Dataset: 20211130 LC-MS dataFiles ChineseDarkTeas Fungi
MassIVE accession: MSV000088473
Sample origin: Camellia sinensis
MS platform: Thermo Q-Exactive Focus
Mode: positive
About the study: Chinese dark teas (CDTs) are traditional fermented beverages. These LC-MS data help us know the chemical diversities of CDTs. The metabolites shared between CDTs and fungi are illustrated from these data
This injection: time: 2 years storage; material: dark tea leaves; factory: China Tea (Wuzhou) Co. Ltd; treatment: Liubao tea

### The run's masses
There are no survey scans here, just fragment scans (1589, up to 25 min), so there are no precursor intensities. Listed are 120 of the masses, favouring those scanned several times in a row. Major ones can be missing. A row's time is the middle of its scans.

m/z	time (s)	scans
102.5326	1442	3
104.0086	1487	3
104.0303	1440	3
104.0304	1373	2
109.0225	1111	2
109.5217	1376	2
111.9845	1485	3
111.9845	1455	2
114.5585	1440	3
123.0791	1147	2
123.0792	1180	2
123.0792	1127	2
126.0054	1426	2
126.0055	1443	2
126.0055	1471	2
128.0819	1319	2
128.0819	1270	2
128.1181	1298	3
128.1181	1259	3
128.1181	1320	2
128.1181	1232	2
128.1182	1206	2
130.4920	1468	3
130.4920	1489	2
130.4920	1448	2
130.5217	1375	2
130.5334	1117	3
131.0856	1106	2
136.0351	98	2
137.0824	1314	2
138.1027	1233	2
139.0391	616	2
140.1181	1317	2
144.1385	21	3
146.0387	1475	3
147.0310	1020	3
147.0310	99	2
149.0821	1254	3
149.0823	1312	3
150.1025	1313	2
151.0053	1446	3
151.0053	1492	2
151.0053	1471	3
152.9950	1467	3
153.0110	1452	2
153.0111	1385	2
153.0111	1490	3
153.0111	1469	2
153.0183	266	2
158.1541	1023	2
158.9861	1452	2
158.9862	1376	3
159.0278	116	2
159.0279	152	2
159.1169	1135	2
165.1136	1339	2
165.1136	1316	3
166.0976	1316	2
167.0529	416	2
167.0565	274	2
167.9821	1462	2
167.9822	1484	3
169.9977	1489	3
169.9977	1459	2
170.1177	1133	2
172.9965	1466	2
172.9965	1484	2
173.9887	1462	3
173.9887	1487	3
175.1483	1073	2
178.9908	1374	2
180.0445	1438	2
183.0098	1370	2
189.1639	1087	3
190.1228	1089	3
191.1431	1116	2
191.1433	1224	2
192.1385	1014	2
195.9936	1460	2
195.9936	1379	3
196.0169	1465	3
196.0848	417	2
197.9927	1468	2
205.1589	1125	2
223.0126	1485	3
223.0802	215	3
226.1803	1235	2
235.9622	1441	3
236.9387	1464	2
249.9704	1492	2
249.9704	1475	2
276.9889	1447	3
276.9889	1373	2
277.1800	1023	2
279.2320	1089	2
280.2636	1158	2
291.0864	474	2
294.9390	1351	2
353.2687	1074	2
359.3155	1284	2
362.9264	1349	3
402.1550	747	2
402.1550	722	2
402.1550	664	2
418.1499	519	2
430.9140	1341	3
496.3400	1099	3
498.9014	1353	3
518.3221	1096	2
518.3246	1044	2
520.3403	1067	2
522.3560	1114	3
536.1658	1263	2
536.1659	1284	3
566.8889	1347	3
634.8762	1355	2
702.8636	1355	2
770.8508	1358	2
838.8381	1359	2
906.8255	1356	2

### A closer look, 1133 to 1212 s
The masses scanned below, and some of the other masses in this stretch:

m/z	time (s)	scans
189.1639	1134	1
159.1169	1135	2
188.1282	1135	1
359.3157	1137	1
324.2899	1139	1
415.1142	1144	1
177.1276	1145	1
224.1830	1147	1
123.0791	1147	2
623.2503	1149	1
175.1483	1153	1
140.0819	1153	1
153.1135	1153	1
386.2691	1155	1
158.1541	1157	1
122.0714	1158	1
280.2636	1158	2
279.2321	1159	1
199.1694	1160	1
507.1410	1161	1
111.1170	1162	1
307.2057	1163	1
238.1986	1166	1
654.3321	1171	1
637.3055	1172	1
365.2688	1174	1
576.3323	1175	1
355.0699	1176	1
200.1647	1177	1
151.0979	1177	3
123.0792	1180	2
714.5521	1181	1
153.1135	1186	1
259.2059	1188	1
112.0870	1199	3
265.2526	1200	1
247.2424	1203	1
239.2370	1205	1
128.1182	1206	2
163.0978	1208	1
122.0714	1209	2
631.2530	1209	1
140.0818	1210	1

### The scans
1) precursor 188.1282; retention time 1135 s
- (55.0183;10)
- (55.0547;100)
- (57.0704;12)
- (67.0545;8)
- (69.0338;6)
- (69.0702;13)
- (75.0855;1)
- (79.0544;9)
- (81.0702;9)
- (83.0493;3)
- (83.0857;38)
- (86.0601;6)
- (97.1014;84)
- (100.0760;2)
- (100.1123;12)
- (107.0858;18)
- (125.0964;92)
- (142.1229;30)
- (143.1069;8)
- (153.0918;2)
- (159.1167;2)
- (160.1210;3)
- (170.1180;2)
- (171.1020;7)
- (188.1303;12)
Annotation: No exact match. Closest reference: Azelaic acid, O=C(O)CCCCCCCC(=O)O ([M+H]+ 189.1121), shifted by -0.9840 (+HN -O). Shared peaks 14, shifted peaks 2. That gives C9H17NO3 ([M+H]+). Probably O replaced by NH (such as acid to amide); the site is not known. The link is tentative.
Peak assignments: m/z 188.1303 C9H18NO3+ (precursor) | m/z 171.1020 C9H15O3+ loss of NH3 | m/z 170.1180 C9H16NO2+ loss of H2O | m/z 153.0918 C9H13O2+ loss of H2O + NH3 | m/z 143.1069 C8H15O2+ loss of CH3NO | m/z 142.1229 C8H16NO+ loss of CH2O2 | m/z 125.0964 C8H13O+ loss of CH5NO2 | m/z 107.0858 C8H11+ | m/z 100.1123 C6H14N+ loss of C3H4O3 | m/z 100.0760 C5H10NO+ loss of C4H8O2 | m/z 97.1014 C7H13+ loss of C2H5NO3 | m/z 86.0601 C4H8NO+ | m/z 83.0857 C6H11+ | m/z 83.0493 C5H7O+ | m/z 81.0702 C6H9+ | m/z 79.0544 C6H7+ | m/z 69.0702 C5H9+ | m/z 69.0338 C4H5O+ | m/z 67.0545 C5H7+ | m/z 57.0704 C4H9+ | m/z 55.0547 C4H7+ | m/z 55.0183 C3H3O+

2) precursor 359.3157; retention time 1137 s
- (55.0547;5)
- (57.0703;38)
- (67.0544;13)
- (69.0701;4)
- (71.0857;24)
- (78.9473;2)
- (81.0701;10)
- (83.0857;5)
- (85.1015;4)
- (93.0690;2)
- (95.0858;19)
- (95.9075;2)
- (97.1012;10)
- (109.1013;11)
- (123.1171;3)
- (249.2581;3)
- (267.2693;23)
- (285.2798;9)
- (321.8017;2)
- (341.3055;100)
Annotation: [M+H]+ of C21H42O4. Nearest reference: MG 18:0; the fit is partial. Belongs to monoacylglycerol.
Peak assignments: m/z 341.3055 C21H41O3+ loss of H2O | m/z 285.2798 C18H37O2+ loss of C3H6O2 | m/z 267.2693 C18H35O+ loss of C3H8O3 | m/z 249.2581 C18H33+ | m/z 123.1171 C9H15+ | m/z 109.1013 C8H13+ | m/z 97.1012 C7H13+ | m/z 95.0858 C7H11+ | m/z 85.1015 C6H13+ | m/z 83.0857 C6H11+ | m/z 81.0701 C6H9+ | m/z 71.0857 C5H11+ | m/z 69.0701 C5H9+ | m/z 67.0544 C5H7+ | m/z 57.0703 C4H9+ | m/z 55.0547 C4H7+

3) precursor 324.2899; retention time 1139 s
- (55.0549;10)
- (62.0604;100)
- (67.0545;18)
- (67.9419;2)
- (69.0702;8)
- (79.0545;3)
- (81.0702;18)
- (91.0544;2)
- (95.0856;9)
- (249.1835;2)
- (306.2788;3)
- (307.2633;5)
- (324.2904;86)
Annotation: Lipid NAE 18:2 (C20H37NO2, [M+H]+); chains and positions are not fixed. Estimated probability 0.98.
Peak assignments: m/z 324.2904 C20H38NO2+ (precursor) | m/z 307.2633 C20H35O2+ loss of NH3 | m/z 95.0856 C7H11+ | m/z 81.0702 C6H9+ | m/z 69.0702 C5H9+ | m/z 67.0545 C5H7+ | m/z 62.0604 C2H8NO+ | m/z 55.0549 C4H7+

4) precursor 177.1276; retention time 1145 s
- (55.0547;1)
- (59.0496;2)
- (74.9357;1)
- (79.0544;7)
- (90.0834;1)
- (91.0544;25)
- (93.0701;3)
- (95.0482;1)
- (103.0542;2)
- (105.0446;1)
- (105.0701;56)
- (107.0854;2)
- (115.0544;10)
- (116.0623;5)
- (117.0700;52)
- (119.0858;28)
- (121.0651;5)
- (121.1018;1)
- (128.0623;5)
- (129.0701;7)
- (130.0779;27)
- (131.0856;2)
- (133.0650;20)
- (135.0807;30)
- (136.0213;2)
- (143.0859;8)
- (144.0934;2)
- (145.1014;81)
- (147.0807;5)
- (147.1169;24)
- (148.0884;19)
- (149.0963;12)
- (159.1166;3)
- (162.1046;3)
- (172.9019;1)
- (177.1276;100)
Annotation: Ion formula C12H17O+; adduct and structure open. Estimated probability 1.00.
Peak assignments: m/z 177.1276 C12H17O+ (precursor) | m/z 149.0963 C10H13O+ loss of C2H4 | m/z 148.0884 C10H12O+• | m/z 147.1169 C11H15+ loss of CH2O | m/z 147.0807 C10H11O+ loss of C2H6 | m/z 145.1014 C11H13+ loss of CH4O | m/z 143.0859 C11H11+ | m/z 135.0807 C9H11O+ loss of C3H6 | m/z 133.0650 C9H9O+ loss of C3H8 | m/z 130.0779 C10H10+• | m/z 129.0701 C10H9+ | m/z 121.0651 C8H9O+ loss of C4H8 | m/z 119.0858 C9H11+ loss of C3H6O | m/z 117.0700 C9H9+ loss of C3H8O | m/z 115.0544 C9H7+ | m/z 105.0701 C8H9+ loss of C4H8O | m/z 91.0544 C7H7+ loss of C5H10O | m/z 79.0544 C6H7+ loss of C6H10O

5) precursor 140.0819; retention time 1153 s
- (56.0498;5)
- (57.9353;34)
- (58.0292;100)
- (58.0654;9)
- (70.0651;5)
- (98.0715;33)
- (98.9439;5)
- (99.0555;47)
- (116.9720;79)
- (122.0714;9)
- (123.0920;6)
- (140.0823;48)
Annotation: Ion formula C6H10N3O+; adduct and structure open. Estimated probability 1.00.
Peak assignments: m/z 140.0823 C6H10N3O+ (precursor) | m/z 122.0714 C6H8N3+ loss of H2O | m/z 99.0555 C4H7N2O+ loss of C2H3N | m/z 98.0715 C4H8N3+ loss of C2H2O | m/z 70.0651 C4H8N+ loss of C2H2N2O | m/z 58.0654 C3H8N+ loss of C3H2N2O | m/z 58.0292 C2H4NO+ loss of C4H6N2 | m/z 56.0498 C3H6N+ loss of C3H4N2O

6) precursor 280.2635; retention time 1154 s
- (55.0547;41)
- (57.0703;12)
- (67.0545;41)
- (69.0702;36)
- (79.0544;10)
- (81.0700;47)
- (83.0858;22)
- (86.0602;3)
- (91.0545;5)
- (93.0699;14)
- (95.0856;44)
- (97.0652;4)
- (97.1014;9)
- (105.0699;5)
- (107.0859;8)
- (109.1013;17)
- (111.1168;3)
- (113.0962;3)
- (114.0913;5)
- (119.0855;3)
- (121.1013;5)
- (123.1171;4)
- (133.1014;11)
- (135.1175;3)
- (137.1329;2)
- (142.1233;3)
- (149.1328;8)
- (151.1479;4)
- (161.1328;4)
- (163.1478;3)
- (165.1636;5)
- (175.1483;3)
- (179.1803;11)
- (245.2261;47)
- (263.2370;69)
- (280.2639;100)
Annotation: Ion formula C18H34NO+; adduct and structure open. Estimated probability 1.00. Likely class: Fatty Acyls.
Peak assignments: m/z 280.2639 C18H34NO+ (precursor) | m/z 263.2370 C18H31O+ loss of NH3 | m/z 245.2261 C18H29+ loss of H2O + NH3 | m/z 179.1803 C13H23+ | m/z 165.1636 C12H21+ | m/z 151.1479 C11H19+ | m/z 149.1328 C11H17+ | m/z 135.1175 C10H15+ | m/z 133.1014 C10H13+ | m/z 123.1171 C9H15+ | m/z 121.1013 C9H13+ | m/z 114.0913 C6H12NO+ | m/z 113.0962 C7H13O+ | m/z 109.1013 C8H13+ | m/z 107.0859 C8H11+ | m/z 105.0699 C8H9+ | m/z 97.1014 C7H13+ | m/z 97.0652 C6H9O+ | m/z 95.0856 C7H11+ | m/z 93.0699 C7H9+ | m/z 91.0545 C7H7+ | m/z 83.0858 C6H11+ | m/z 81.0700 C6H9+ | m/z 79.0544 C6H7+ | m/z 69.0702 C5H9+ | m/z 67.0545 C5H7+ | m/z 57.0703 C4H9+ | m/z 55.0547 C4H7+

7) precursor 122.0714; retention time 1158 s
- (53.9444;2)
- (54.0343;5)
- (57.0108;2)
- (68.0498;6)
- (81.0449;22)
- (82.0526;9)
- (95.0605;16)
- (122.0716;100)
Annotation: Ion formula C6H8N3+; adduct and structure open. Estimated probability 1.00.
Peak assignments: m/z 122.0716 C6H8N3+ (precursor) | m/z 95.0605 C5H7N2+ loss of HCN | m/z 81.0449 C4H5N2+ loss of C2H3N | m/z 68.0498 C4H6N+ loss of C2H2N2 | m/z 54.0343 C3H4N+ loss of C3H4N2

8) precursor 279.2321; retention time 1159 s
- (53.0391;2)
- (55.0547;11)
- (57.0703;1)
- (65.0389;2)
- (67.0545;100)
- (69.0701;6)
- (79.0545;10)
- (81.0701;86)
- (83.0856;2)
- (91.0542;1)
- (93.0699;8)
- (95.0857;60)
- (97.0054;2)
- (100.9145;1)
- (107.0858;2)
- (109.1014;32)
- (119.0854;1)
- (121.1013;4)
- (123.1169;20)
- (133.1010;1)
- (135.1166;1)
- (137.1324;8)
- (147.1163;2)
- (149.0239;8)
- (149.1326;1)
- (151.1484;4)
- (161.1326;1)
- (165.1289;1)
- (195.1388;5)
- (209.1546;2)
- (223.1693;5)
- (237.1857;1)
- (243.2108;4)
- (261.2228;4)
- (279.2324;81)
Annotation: Ion formula C18H31O2+; adduct and structure open. Estimated probability 1.00. Likely class: Fatty Acyls.
Peak assignments: m/z 279.2324 C18H31O2+ (precursor) | m/z 261.2228 C18H29O+ loss of H2O | m/z 223.1693 C14H23O2+ loss of C4H8 | m/z 195.1388 C12H19O2+ loss of C6H12 | m/z 151.1484 C11H19+ | m/z 137.1324 C10H17+ | m/z 123.1169 C9H15+ | m/z 109.1014 C8H13+ | m/z 95.0857 C7H11+ | m/z 93.0699 C7H9+ | m/z 81.0701 C6H9+ | m/z 79.0545 C6H7+ | m/z 69.0701 C5H9+ | m/z 67.0545 C5H7+ | m/z 55.0547 C4H7+

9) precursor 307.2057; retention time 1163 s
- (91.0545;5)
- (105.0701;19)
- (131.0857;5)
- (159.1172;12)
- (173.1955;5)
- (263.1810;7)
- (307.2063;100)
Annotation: Ion formula C22H27O+; adduct and structure open. Estimated probability 0.98.
Peak assignments: m/z 307.2063 C22H27O+ (precursor) | m/z 159.1172 C12H15+ | m/z 131.0857 C10H11+ | m/z 105.0701 C8H9+ | m/z 91.0545 C7H7+

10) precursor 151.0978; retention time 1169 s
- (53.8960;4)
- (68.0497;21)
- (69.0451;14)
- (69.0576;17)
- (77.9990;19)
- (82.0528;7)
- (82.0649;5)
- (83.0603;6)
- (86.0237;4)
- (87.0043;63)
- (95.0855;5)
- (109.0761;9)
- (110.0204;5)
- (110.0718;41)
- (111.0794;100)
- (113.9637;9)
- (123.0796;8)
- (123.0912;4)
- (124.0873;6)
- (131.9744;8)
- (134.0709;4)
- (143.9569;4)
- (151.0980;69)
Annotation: Ion formula C7H11N4+; adduct and structure open. Estimated probability 0.99.
Peak assignments: m/z 151.0980 C7H11N4+ (precursor) | m/z 134.0709 C7H8N3+ loss of NH3 | m/z 124.0873 C6H10N3+ loss of HCN | m/z 110.0718 C5H8N3+ loss of C2H3N | m/z 109.0761 C6H9N2+ loss of CH2N2 | m/z 83.0603 C4H7N2+ loss of C3H4N2 | m/z 82.0649 C5H8N+ loss of C2H3N3 | m/z 69.0451 C3H5N2+ loss of C4H6N2 | m/z 68.0497 C4H6N+ loss of C3H5N3

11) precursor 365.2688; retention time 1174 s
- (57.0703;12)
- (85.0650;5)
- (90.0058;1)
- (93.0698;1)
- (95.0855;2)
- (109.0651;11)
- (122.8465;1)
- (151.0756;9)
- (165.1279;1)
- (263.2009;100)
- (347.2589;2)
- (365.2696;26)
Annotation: Ion formula C22H37O4+; adduct and structure open. Estimated probability 0.95.
Peak assignments: m/z 365.2696 C22H37O4+ (precursor) | m/z 263.2009 C17H27O2+ | m/z 151.0756 C9H11O2+ | m/z 109.0651 C7H9O+ | m/z 85.0650 C5H9O+ | m/z 57.0703 C4H9+

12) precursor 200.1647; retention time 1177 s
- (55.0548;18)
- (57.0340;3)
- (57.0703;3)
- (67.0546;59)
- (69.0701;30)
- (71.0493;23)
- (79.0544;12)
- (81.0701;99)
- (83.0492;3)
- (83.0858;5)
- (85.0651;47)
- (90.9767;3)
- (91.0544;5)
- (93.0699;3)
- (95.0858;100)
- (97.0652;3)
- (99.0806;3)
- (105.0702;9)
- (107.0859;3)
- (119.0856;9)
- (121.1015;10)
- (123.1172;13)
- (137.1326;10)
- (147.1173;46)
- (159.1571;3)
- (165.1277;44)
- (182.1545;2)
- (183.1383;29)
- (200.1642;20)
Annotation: Ion formula C11H22NO2+; adduct and structure open. Estimated probability 0.98.
Peak assignments: m/z 200.1642 C11H22NO2+ (precursor) | m/z 183.1383 C11H19O2+ loss of NH3 | m/z 165.1277 C11H17O+ loss of H2O + NH3 | m/z 147.1173 C11H15+ loss of 2 H2O + NH3 | m/z 137.1326 C10H17+ loss of CH5NO2 | m/z 123.1172 C9H15+ loss of C2H7NO2 | m/z 121.1015 C9H13+ | m/z 119.0856 C9H11+ | m/z 105.0702 C8H9+ | m/z 95.0858 C7H11+ | m/z 91.0544 C7H7+ | m/z 85.0651 C5H9O+ | m/z 83.0858 C6H11+ | m/z 81.0701 C6H9+ | m/z 79.0544 C6H7+ | m/z 71.0493 C4H7O+ | m/z 69.0701 C5H9+ | m/z 67.0546 C5H7+ | m/z 55.0548 C4H7+

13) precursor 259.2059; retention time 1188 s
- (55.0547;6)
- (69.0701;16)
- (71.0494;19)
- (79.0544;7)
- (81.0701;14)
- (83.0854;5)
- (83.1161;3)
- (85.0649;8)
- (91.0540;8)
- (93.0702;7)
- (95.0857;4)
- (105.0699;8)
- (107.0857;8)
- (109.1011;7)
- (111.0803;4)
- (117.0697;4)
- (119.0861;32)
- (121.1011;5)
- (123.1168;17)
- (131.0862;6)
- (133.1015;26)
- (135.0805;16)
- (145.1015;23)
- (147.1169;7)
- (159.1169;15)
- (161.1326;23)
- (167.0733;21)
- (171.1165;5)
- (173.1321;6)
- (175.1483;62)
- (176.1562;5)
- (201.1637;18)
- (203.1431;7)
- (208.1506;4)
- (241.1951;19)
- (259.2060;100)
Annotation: Ion formula C18H27O+; adduct and structure open. Estimated probability 1.00.
Peak assignments: m/z 259.2060 C18H27O+ (precursor) | m/z 241.1951 C18H25+ loss of H2O | m/z 203.1431 C14H19O+ loss of C4H8 | m/z 201.1637 C15H21+ loss of C3H6O | m/z 175.1483 C13H19+ loss of C5H8O | m/z 173.1321 C13H17+ loss of C5H10O | m/z 171.1165 C13H15+ loss of C5H12O | m/z 161.1326 C12H17+ loss of C6H10O | m/z 159.1169 C12H15+ | m/z 147.1169 C11H15+ | m/z 145.1015 C11H13+ | m/z 135.0805 C9H11O+ | m/z 133.1015 C10H13+ | m/z 131.0862 C10H11+ | m/z 123.1168 C9H15+ | m/z 121.1011 C9H13+ | m/z 119.0861 C9H11+ | m/z 117.0697 C9H9+ | m/z 111.0803 C7H11O+ | m/z 109.1011 C8H13+ | m/z 107.0857 C8H11+ | m/z 105.0699 C8H9+ | m/z 95.0857 C7H11+ | m/z 93.0702 C7H9+ | m/z 91.0540 C7H7+ | m/z 85.0649 C5H9O+ | m/z 83.0854 C6H11+ | m/z 81.0701 C6H9+ | m/z 79.0544 C6H7+ | m/z 71.0494 C4H7O+ | m/z 69.0701 C5H9+ | m/z 55.0547 C4H7+

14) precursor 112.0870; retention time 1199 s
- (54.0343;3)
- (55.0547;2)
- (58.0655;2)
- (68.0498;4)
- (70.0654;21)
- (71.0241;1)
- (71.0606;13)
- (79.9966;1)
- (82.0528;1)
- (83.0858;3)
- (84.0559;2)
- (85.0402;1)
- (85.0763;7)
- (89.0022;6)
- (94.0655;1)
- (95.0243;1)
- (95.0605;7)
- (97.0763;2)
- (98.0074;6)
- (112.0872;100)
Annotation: Ion formula C5H10N3+; adduct and structure open. Estimated probability 1.00.
Peak assignments: m/z 112.0872 C5H10N3+ (precursor) | m/z 95.0605 C5H7N2+ loss of NH3 | m/z 85.0763 C4H9N2+ loss of HCN | m/z 84.0559 C3H6N3+ loss of C2H4 | m/z 71.0606 C3H7N2+ loss of C2H3N | m/z 70.0654 C4H8N+ loss of CH2N2 | m/z 68.0498 C4H6N+ loss of CH4N2 | m/z 58.0655 C3H8N+ loss of C2H2N2 | m/z 55.0547 C4H7+ loss of CH3N3 | m/z 54.0343 C3H4N+ loss of C2H6N2

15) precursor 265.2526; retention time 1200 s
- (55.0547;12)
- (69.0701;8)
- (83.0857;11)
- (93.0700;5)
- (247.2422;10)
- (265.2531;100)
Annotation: Ion formula C18H33O+; adduct and structure open. Estimated probability 1.00.
Peak assignments: m/z 265.2531 C18H33O+ (precursor) | m/z 247.2422 C18H31+ loss of H2O | m/z 93.0700 C7H9+ | m/z 83.0857 C6H11+ | m/z 69.0701 C5H9+ | m/z 55.0547 C4H7+

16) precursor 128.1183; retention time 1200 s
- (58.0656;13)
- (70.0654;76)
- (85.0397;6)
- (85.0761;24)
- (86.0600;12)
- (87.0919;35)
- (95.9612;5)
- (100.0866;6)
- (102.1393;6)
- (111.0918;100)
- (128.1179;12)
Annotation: Ion formula C6H14N3+; adduct and structure open. Estimated probability 1.00.
Peak assignments: m/z 128.1179 C6H14N3+ (precursor) | m/z 111.0918 C6H11N2+ loss of NH3 | m/z 100.0866 C4H10N3+ loss of C2H4 | m/z 87.0919 C4H11N2+ loss of C2H3N | m/z 85.0761 C4H9N2+ loss of C2H5N | m/z 70.0654 C4H8N+ loss of C2H6N2 | m/z 58.0656 C3H8N+ loss of C3H6N2

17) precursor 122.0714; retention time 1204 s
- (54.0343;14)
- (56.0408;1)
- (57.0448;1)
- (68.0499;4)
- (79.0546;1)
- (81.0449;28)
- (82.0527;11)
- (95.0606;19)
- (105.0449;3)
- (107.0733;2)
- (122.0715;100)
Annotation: Ion formula C6H8N3+; adduct and structure open. Estimated probability 1.00.
Peak assignments: m/z 122.0715 C6H8N3+ (precursor) | m/z 105.0449 C6H5N2+ loss of NH3 | m/z 95.0606 C5H7N2+ loss of HCN | m/z 81.0449 C4H5N2+ loss of C2H3N | m/z 68.0499 C4H6N+ loss of C2H2N2 | m/z 54.0343 C3H4N+ loss of C3H4N2

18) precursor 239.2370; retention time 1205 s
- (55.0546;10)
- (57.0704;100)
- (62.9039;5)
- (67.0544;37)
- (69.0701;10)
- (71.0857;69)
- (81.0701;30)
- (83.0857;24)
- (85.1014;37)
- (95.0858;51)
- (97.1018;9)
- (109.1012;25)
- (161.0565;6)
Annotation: Ion formula C16H31O+; adduct and structure open. Estimated probability 1.00. Likely class: Fatty Acyls.
Peak assignments: m/z 109.1012 C8H13+ | m/z 97.1018 C7H13+ | m/z 95.0858 C7H11+ | m/z 85.1014 C6H13+ | m/z 83.0857 C6H11+ | m/z 81.0701 C6H9+ | m/z 71.0857 C5H11+ | m/z 69.0701 C5H9+ | m/z 67.0544 C5H7+ | m/z 57.0704 C4H9+ | m/z 55.0546 C4H7+

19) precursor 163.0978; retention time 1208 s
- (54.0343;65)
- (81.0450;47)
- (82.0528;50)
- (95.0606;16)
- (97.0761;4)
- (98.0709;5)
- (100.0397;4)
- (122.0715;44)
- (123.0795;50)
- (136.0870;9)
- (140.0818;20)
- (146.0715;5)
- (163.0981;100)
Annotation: Ion formula C8H11N4+; adduct and structure open. Estimated probability 1.00.
Peak assignments: m/z 163.0981 C8H11N4+ (precursor) | m/z 146.0715 C8H8N3+ loss of NH3 | m/z 136.0870 C7H10N3+ loss of HCN | m/z 123.0795 C6H9N3+• | m/z 122.0715 C6H8N3+ loss of C2H3N | m/z 98.0709 C4H8N3+ loss of C4H3N | m/z 97.0761 C5H9N2+ loss of C3H2N2 | m/z 95.0606 C5H7N2+ loss of C3H4N2 | m/z 81.0450 C4H5N2+ loss of C4H6N2 | m/z 54.0343 C3H4N+

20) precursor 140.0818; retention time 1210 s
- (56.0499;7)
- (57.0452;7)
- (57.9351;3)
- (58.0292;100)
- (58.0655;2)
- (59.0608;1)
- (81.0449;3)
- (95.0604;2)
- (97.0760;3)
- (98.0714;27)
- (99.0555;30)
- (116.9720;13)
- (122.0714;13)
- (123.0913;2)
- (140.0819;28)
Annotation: Ion formula C6H10N3O+; adduct and structure open. Estimated probability 1.00.
Peak assignments: m/z 140.0819 C6H10N3O+ (precursor) | m/z 122.0714 C6H8N3+ loss of H2O | m/z 99.0555 C4H7N2O+ loss of C2H3N | m/z 98.0714 C4H8N3+ loss of C2H2O | m/z 58.0292 C2H4NO+ loss of C4H6N2 | m/z 57.0452 C2H5N2+ loss of C4H5NO | m/z 56.0499 C3H6N+ loss of C3H4N2O

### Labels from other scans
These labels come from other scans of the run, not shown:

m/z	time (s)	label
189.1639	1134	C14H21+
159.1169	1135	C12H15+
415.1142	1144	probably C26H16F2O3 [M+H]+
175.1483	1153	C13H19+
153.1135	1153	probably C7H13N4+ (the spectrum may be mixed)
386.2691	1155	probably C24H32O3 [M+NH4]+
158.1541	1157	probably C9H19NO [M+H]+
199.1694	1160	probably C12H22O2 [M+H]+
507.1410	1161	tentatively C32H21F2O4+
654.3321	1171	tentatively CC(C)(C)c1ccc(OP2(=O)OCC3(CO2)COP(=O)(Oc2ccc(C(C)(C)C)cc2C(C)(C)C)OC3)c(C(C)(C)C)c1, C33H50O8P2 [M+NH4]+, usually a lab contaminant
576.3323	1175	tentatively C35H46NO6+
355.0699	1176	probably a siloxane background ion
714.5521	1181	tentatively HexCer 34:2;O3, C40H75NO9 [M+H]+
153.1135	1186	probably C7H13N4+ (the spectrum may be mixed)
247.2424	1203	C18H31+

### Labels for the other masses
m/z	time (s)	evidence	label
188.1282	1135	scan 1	probably C9H17NO3 [M+H]+
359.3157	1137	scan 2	tentatively MG 18:0 or an isomer, C21H42O4 [M+H]+
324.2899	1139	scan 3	NAE 18:2, C20H37NO2 [M+H]+
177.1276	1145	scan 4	C12H17O+
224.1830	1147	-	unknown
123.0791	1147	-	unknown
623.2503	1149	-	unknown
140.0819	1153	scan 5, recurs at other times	C6H10N3O+ (perhaps background, or a peak's tail)
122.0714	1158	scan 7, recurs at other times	C6H8N3+ (perhaps background, or a peak's tail)
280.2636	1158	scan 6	C18H34NO+
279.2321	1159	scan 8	C18H31O2+
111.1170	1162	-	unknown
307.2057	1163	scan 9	C22H27O+
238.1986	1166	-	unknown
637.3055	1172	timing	probably [M+H]+ of the molecule that gives 654.3321 (C33H50O8P2), usually a lab contaminant
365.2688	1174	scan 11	C22H37O4+
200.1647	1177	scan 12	C11H22NO2+
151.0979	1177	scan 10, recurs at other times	C7H11N4+ (perhaps background, or a peak's tail)
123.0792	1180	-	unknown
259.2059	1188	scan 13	C18H27O+
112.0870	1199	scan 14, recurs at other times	C5H10N3+ (perhaps background, or a peak's tail)
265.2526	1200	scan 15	C18H33O+
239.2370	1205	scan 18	C16H31O+
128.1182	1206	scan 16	C6H14N3+
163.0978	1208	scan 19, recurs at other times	C8H11N4+ (perhaps background, or a peak's tail)
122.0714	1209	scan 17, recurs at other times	C6H8N3+ (perhaps background, or a peak's tail)
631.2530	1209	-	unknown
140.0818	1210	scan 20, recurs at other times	C6H10N3O+ (perhaps background, or a peak's tail)

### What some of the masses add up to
- At 1171 s, 2 masses probably come from one molecule, tentatively CC(C)(C)c1ccc(OP2(=O)OCC3(CO2)COP(=O)(Oc2ccc(C(C)(C)C)cc2C(C)(C)C)OC3)c(C(C)(C)C)c1 (C33H50O8P2), usually a lab contaminant: 654.3321 [M+NH4]+ and 637.3055 [M+H]+.